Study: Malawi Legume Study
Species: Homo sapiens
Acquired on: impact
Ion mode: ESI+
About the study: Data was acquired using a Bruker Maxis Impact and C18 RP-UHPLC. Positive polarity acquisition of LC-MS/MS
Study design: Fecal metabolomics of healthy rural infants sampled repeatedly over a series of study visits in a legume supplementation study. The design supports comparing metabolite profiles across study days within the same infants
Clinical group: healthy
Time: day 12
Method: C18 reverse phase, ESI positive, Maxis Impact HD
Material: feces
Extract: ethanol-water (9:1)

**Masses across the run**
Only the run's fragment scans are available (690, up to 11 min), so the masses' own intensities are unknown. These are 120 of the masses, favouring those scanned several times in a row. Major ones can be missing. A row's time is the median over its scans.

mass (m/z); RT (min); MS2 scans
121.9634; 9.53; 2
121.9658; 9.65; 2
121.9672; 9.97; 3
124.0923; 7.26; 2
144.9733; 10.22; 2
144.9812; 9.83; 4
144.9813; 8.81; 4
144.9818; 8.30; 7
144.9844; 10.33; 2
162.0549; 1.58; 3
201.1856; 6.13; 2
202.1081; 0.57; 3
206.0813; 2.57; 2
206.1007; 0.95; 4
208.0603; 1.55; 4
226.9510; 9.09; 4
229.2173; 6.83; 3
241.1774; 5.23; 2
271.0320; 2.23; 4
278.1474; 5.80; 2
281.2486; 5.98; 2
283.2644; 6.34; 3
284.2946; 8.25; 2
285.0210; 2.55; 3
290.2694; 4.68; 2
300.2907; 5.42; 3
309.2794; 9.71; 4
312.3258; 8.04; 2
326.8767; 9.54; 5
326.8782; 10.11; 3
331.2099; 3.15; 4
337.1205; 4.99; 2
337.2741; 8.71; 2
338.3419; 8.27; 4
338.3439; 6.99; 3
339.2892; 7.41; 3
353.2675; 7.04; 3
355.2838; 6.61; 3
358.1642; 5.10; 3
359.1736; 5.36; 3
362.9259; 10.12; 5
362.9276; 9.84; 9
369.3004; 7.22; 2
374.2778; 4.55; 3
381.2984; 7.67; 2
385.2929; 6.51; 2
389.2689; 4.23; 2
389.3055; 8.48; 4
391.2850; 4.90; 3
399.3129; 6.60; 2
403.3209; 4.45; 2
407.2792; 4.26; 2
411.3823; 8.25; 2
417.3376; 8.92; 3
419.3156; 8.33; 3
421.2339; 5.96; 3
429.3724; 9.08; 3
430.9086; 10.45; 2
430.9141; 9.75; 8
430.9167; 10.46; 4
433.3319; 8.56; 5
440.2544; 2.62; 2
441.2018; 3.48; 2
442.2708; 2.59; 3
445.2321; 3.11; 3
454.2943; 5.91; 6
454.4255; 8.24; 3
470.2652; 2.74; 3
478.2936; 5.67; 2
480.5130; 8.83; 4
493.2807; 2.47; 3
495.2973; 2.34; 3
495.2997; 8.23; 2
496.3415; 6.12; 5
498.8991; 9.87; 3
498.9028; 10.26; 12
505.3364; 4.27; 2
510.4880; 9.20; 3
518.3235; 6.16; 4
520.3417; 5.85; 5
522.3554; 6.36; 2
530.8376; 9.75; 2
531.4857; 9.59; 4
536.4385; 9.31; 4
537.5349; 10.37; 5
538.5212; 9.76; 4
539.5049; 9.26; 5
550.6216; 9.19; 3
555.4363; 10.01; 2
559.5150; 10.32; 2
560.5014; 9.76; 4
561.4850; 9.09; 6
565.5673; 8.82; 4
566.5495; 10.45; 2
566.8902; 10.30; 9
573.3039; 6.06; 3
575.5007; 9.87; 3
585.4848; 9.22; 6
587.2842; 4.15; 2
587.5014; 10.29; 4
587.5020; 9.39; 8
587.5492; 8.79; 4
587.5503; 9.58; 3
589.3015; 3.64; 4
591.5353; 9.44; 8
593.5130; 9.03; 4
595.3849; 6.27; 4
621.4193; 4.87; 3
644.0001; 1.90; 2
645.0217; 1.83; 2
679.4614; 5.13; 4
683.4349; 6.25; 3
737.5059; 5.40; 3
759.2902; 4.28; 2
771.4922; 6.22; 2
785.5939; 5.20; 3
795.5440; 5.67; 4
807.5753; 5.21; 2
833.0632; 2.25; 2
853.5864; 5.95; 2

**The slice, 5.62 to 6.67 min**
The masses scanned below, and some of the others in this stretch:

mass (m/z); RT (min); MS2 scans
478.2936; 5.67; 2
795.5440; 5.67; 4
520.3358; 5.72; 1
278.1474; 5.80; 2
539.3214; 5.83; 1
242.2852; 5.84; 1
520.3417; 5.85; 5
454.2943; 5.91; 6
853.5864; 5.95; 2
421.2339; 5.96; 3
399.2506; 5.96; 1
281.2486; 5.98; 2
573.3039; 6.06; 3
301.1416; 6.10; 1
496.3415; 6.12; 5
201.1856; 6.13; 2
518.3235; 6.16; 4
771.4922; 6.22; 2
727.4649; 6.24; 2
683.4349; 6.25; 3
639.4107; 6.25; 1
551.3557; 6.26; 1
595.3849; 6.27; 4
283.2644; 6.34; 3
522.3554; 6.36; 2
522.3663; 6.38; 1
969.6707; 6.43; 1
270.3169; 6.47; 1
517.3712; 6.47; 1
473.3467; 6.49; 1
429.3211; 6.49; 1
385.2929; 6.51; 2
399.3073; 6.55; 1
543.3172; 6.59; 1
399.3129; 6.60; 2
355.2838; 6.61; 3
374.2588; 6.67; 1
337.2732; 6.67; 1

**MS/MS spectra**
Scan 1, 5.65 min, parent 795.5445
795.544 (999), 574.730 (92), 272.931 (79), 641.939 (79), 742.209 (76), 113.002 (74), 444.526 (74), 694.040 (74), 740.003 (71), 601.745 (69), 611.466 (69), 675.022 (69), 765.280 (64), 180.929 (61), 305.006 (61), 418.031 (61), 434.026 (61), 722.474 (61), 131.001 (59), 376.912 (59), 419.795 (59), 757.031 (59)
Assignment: Ion formula probably C39H80NaO14+. This ion alone may not settle the call.

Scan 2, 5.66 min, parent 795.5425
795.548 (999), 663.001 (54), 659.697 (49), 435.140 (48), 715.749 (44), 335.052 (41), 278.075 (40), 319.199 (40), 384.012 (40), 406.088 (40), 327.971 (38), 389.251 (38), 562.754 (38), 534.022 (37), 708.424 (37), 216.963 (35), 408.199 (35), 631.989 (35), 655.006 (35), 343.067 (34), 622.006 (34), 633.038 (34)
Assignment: Ion formula probably C39H80NaO14+. This ion alone may not settle the call.

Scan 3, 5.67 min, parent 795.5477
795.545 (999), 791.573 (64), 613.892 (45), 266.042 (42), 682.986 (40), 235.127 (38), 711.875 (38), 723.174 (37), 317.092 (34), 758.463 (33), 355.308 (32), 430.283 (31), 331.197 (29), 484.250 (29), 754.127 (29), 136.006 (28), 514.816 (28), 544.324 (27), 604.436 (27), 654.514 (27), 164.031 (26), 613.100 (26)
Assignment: Ion formula probably C43H81NaO9P+. This ion alone may not settle the call.

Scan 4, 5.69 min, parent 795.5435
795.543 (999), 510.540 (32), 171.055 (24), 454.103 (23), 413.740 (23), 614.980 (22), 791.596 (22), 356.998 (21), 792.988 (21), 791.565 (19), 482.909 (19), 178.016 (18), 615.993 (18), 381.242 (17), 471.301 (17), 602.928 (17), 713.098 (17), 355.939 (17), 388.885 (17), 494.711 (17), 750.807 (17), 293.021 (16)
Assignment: Ion formula probably C39H80NaO14+. This ion alone may not settle the call.

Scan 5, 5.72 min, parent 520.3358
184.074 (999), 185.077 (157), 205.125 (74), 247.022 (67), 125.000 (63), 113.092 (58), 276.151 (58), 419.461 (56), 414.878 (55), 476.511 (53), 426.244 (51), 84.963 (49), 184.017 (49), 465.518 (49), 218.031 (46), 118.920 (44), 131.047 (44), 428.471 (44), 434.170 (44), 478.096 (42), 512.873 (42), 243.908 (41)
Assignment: Tentatively the lipid LPC 18:2 (C26H50NO7P, [M+H]+). This scan alone may not settle the call.
Assigned peaks:
- 125.000 = C2H6O4P+
- 184.017 = C7H7NO3P+

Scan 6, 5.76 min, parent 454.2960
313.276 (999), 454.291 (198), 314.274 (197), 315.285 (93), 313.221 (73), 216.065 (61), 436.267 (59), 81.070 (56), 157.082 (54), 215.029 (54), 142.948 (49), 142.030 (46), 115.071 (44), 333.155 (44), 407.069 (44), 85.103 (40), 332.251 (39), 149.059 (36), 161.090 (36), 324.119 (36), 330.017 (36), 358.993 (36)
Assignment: Ion formula probably C21H45NO7P+.
Assigned peaks:
- 81.070 = C6H9+
- 313.276 = C19H37O3+
- 454.291 = C21H45NO7P+ (precursor)

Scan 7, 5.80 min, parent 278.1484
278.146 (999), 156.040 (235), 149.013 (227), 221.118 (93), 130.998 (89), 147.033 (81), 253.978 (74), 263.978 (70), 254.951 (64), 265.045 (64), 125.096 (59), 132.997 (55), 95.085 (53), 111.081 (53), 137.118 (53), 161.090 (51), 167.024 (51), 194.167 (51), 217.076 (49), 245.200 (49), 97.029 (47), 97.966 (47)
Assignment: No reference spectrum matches. No confident formula. Low-mass fragments fit 95.085 C7H11+.

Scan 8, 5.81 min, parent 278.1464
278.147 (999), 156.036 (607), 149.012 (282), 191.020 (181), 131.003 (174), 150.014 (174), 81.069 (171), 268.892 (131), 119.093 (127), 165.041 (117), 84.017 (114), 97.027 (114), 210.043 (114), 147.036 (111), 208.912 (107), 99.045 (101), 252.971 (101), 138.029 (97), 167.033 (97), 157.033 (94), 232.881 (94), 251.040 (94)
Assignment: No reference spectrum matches. No confident formula. Low-mass fragments fit 99.045 C5H7O2+.

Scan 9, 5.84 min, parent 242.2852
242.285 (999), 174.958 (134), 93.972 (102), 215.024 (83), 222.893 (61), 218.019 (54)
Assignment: Ion formula probably C16H36N+.

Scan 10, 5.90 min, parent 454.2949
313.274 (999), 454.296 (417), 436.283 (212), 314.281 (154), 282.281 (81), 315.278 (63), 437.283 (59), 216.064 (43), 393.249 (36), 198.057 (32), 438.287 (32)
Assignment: Tentatively the lipid LPE 16:0 (C21H44NO7P, [M+H]+).
Assigned peaks:
- 282.281 = C18H36NO+
- 313.274 = C19H37O3+
- 436.283 = C21H43NO6P+ loss of H2O
- 454.296 = C21H45NO7P+ (precursor)

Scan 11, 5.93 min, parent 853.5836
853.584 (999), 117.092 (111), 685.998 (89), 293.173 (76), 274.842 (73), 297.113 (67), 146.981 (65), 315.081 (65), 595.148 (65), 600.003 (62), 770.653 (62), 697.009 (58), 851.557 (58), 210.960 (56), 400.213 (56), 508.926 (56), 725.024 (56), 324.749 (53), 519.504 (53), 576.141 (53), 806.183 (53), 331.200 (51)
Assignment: Composition C42H86NaO15+; not identified further. This ion alone may not settle the call.

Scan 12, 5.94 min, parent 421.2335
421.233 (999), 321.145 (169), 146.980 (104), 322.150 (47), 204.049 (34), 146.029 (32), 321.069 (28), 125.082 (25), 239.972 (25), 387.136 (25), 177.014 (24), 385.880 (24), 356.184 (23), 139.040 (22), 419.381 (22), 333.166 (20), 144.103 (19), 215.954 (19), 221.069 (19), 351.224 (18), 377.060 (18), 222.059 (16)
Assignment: Tentatively Tri(butoxyethyl)phosphate, CCCCOCCOP(=O)(OCCOCCCC)OCCOCCCC (C18H39O7P, [M+Na]+).

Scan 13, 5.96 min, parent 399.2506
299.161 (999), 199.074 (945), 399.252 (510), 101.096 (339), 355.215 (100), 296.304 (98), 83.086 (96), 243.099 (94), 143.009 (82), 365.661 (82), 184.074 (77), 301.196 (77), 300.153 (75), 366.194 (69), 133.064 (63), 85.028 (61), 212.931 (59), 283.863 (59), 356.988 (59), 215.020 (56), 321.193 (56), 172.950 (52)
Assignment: Appears at about the same time as scan 12, and together they fit one molecule, C18H39O7P, as [M+Na]+ there and [M+H]+ here. C18H39O7P, [M+H]+: Tri(butoxyethyl)phosphate or an isomer (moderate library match). CCCCOCCOP(=O)(OCCOCCCC)OCCOCCCC.
Assigned peaks:
- 83.086 = C6H11+
- 101.096 = C6H13O+
- 143.009 = C2H8O5P+
- 199.074 = C6H16O5P+
- 243.099 = C8H20O6P+
- 299.161 = C12H28O6P+
- 399.252 = C18H40O7P+ (precursor)

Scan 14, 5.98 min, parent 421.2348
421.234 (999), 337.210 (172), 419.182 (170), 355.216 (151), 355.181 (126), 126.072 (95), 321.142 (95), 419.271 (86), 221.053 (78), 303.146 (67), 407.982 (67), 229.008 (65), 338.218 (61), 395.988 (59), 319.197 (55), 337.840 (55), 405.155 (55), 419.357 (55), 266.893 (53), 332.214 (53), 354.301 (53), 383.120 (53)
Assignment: Composition C18H39NaO7P+; not identified further. This scan alone may not settle the call.

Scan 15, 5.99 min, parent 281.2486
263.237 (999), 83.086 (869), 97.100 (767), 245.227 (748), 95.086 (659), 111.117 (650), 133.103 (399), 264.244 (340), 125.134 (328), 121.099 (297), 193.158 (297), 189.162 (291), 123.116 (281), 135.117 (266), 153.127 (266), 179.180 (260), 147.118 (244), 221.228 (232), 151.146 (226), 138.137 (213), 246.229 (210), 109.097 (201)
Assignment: Likely formula C18H32O2 ([M+H]+, ion C18H33O2+). Likely class: Fatty Acyls.
Assigned peaks:
- 83.086 = C6H11+
- 95.086 = C7H11+
- 97.100 = C7H13+
- 111.117 = C8H15+
- 123.116 = C9H15+
- 125.134 = C9H17+
- 135.117 = C10H15+
- 147.118 = C11H15+
- 153.127 = C10H17O+
- 179.180 = C13H23+
- 193.158 = C13H21O+ loss of C5H12O
- 221.228 = C16H29+ loss of C2H4O2
- 245.227 = C18H29+ loss of 2 H2O
- 263.237 = C18H31O+ loss of H2O

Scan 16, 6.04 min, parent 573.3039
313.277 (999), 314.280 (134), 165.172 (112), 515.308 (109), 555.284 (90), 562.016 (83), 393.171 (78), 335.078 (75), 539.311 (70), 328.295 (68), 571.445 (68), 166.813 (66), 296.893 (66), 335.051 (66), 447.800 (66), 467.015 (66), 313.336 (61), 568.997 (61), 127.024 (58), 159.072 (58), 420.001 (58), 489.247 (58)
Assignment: Ion formula probably C25H50O12P+.

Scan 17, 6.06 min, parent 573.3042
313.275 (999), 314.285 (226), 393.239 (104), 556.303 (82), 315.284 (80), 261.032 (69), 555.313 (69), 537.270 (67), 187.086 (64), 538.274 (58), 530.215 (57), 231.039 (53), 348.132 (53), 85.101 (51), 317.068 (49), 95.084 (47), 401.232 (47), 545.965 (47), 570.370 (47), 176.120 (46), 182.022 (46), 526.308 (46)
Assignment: Tentatively the lipid LPI 16:0 (C25H49O12P, [M+H]+).
Assigned peaks:
- 85.101 = C6H13+
- 313.275 = C19H37O3+
- 393.239 = C19H38O6P+
- 401.232 = C17H38O8P+

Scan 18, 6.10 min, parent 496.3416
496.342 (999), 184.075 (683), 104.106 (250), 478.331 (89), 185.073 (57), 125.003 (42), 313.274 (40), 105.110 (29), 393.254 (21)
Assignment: Fragments are those of a lysophosphatidylcholine. Mass fits LPC 16:0, C24H50NO7P, as [M+H]+.
Assigned peaks:
- 104.106 = C5H14NO+
- 313.274 = C19H37O3+
- 478.331 = C24H49NO6P+ loss of H2O
- 496.342 = C24H51NO7P+ (precursor)

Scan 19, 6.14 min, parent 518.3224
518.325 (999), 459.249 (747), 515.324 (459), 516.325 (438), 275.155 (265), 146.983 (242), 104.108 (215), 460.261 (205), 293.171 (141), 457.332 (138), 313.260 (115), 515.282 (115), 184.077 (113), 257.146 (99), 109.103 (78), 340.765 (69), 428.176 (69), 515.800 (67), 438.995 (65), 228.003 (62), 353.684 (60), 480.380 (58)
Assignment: Appears at about the same time as scan 18, and the two masses fit one molecule, C24H50NO7P, as [M+H]+ there and [M+Na]+ here. The ion is then C24H50NNaO7P+.
Assigned peaks:
- 104.108 = C5H14NO+
- 146.983 = C4H4O4P+
- 184.077 = C12H10NO+
- 459.249 = C21H41NaO7P+ loss of C3H9N
- 518.325 = C24H50NNaO7P+ (precursor)

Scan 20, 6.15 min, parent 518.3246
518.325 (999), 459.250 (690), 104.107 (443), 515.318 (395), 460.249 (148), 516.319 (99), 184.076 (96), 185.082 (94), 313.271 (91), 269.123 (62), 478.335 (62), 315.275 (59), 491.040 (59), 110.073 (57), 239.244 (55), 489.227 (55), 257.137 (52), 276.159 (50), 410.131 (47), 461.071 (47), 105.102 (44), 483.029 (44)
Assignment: Comes out with scan 18, and together they fit one molecule, C24H50NO7P, as [M+H]+ there and [M+Na]+ here. Probably LPC 16:0, C24H50NO7P, as [M+Na]+.
Assigned peaks:
- 104.107 = C5H14NO+
- 184.076 = C12H10NO+
- 185.082 = C9H13O4+
- 459.250 = C21H41NaO7P+ loss of C3H9N

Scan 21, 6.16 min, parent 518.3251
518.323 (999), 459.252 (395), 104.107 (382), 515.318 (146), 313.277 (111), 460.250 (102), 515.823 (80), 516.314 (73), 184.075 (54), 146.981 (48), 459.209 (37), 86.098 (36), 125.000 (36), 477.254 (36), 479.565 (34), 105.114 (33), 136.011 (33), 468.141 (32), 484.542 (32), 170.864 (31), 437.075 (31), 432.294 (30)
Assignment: Comes out with scan 18, and together they fit one molecule, C24H50NO7P, as [M+H]+ there and [M+Na]+ here. Tentatively the lipid LPC 16:0 (C24H50NO7P, [M+Na]+).
Assigned peaks:
- 104.107 = C5H14NO+
- 146.981 = C2H5NaO4P+
- 184.075 = C12H10NO+
- 459.252 = C21H41NaO7P+ loss of C3H9N
- 518.323 = C24H50NNaO7P+ (precursor)

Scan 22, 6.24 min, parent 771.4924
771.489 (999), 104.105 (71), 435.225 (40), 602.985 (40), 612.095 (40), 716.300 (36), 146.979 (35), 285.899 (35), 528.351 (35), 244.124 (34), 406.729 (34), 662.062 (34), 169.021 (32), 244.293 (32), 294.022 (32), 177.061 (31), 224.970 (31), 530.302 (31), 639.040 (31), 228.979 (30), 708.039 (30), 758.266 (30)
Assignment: Ion formula probably C40H72N2O10P+. This scan alone may not settle the call.

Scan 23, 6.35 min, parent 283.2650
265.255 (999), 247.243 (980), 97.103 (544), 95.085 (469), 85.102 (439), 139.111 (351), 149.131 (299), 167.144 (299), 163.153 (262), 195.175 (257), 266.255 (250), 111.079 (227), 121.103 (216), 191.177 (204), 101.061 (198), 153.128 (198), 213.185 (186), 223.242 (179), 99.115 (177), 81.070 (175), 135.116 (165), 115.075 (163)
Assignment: Likely formula C18H34O2 ([M+H]+, ion C18H35O2+).
Assigned peaks:
- 81.070 = C6H9+
- 85.102 = C6H13+
- 95.085 = C7H11+
- 101.061 = C5H9O2+
- 115.075 = C6H11O2+
- 135.116 = C10H15+
- 139.111 = C9H15O+
- 153.128 = C10H17O+
- 167.144 = C11H19O+
- 195.175 = C13H23O+ loss of C5H12O
- 213.185 = C13H25O2+ loss of C5H10
- 223.242 = C16H31+ loss of C2H4O2
- 247.243 = C18H31+ loss of 2 H2O
- 265.255 = C18H33O+ loss of H2O

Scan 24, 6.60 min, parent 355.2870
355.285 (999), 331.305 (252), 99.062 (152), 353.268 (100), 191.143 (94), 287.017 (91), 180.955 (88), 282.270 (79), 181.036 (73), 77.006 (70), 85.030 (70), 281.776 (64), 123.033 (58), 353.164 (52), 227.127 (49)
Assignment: Ion formula probably C21H39O4+. This scan alone may not settle the call.

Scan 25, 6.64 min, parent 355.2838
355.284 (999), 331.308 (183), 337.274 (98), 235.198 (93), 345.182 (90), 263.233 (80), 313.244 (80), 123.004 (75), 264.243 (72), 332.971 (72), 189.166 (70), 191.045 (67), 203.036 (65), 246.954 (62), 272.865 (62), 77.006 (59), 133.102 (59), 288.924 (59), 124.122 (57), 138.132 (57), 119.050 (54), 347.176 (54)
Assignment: Ion formula probably C21H39O4+.

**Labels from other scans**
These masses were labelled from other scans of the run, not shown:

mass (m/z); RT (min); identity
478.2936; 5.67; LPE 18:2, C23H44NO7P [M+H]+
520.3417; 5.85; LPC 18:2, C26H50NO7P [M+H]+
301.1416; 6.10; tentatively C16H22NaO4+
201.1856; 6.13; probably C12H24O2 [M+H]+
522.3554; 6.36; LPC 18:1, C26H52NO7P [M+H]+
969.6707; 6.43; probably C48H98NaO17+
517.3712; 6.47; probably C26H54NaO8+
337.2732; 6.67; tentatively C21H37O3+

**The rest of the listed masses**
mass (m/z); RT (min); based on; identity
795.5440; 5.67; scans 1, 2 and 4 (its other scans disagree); tentatively C39H80NaO14+
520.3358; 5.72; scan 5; tentatively LPC 18:2, C26H50NO7P [M+H]+
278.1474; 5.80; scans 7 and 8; unknown
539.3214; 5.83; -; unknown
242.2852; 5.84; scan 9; tentatively C16H36N+
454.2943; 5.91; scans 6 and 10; tentatively LPE 16:0, C21H44NO7P [M+H]+
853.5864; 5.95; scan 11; probably C42H86NaO15+
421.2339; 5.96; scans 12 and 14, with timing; probably [M+Na]+ of the molecule that gives 399.2506 (tentatively Tri(butoxyethyl)phosphate or an isomer), usually a lab contaminant
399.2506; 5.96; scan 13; tentatively Tri(butoxyethyl)phosphate or an isomer, C18H39O7P [M+H]+, usually a lab contaminant
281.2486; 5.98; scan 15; probably C18H32O2 [M+H]+
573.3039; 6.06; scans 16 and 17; tentatively LPI 16:0, C25H49O12P [M+H]+
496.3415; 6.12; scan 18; LPC 16:0, C24H50NO7P [M+H]+
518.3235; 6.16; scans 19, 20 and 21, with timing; probably [M+Na]+ of the molecule that gives 496.3415 (LPC 16:0)
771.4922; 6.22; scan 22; tentatively C40H72N2O10P+
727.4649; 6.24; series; probably a PEG-type polymer or detergent, in a series with steps of C2H4O
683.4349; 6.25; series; probably a PEG-type polymer or detergent, in a series with steps of C2H4O
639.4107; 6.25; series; probably a PEG-type polymer or detergent, in a series with steps of C2H4O
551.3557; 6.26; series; probably a PEG-type polymer or detergent, in a series with steps of C2H4O
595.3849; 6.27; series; probably a PEG-type polymer or detergent, in a series with steps of C2H4O
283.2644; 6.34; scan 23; probably C18H34O2 [M+H]+
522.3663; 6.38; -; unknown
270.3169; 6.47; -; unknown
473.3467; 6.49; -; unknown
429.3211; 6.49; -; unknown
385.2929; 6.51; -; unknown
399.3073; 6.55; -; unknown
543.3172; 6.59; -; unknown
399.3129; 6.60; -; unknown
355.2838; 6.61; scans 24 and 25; tentatively C21H39O4+
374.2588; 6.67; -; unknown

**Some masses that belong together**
- At 5.96 min, 2 masses probably come from one molecule, tentatively Tri(butoxyethyl)phosphate or an isomer (C18H39O7P), usually a lab contaminant: 399.2506 [M+H]+ and 421.2339 [M+Na]+.
- At 6.12 min, 2 masses probably come from one molecule, LPC 16:0 (C24H50NO7P): 496.3415 [M+H]+ and 518.3235 [M+Na]+.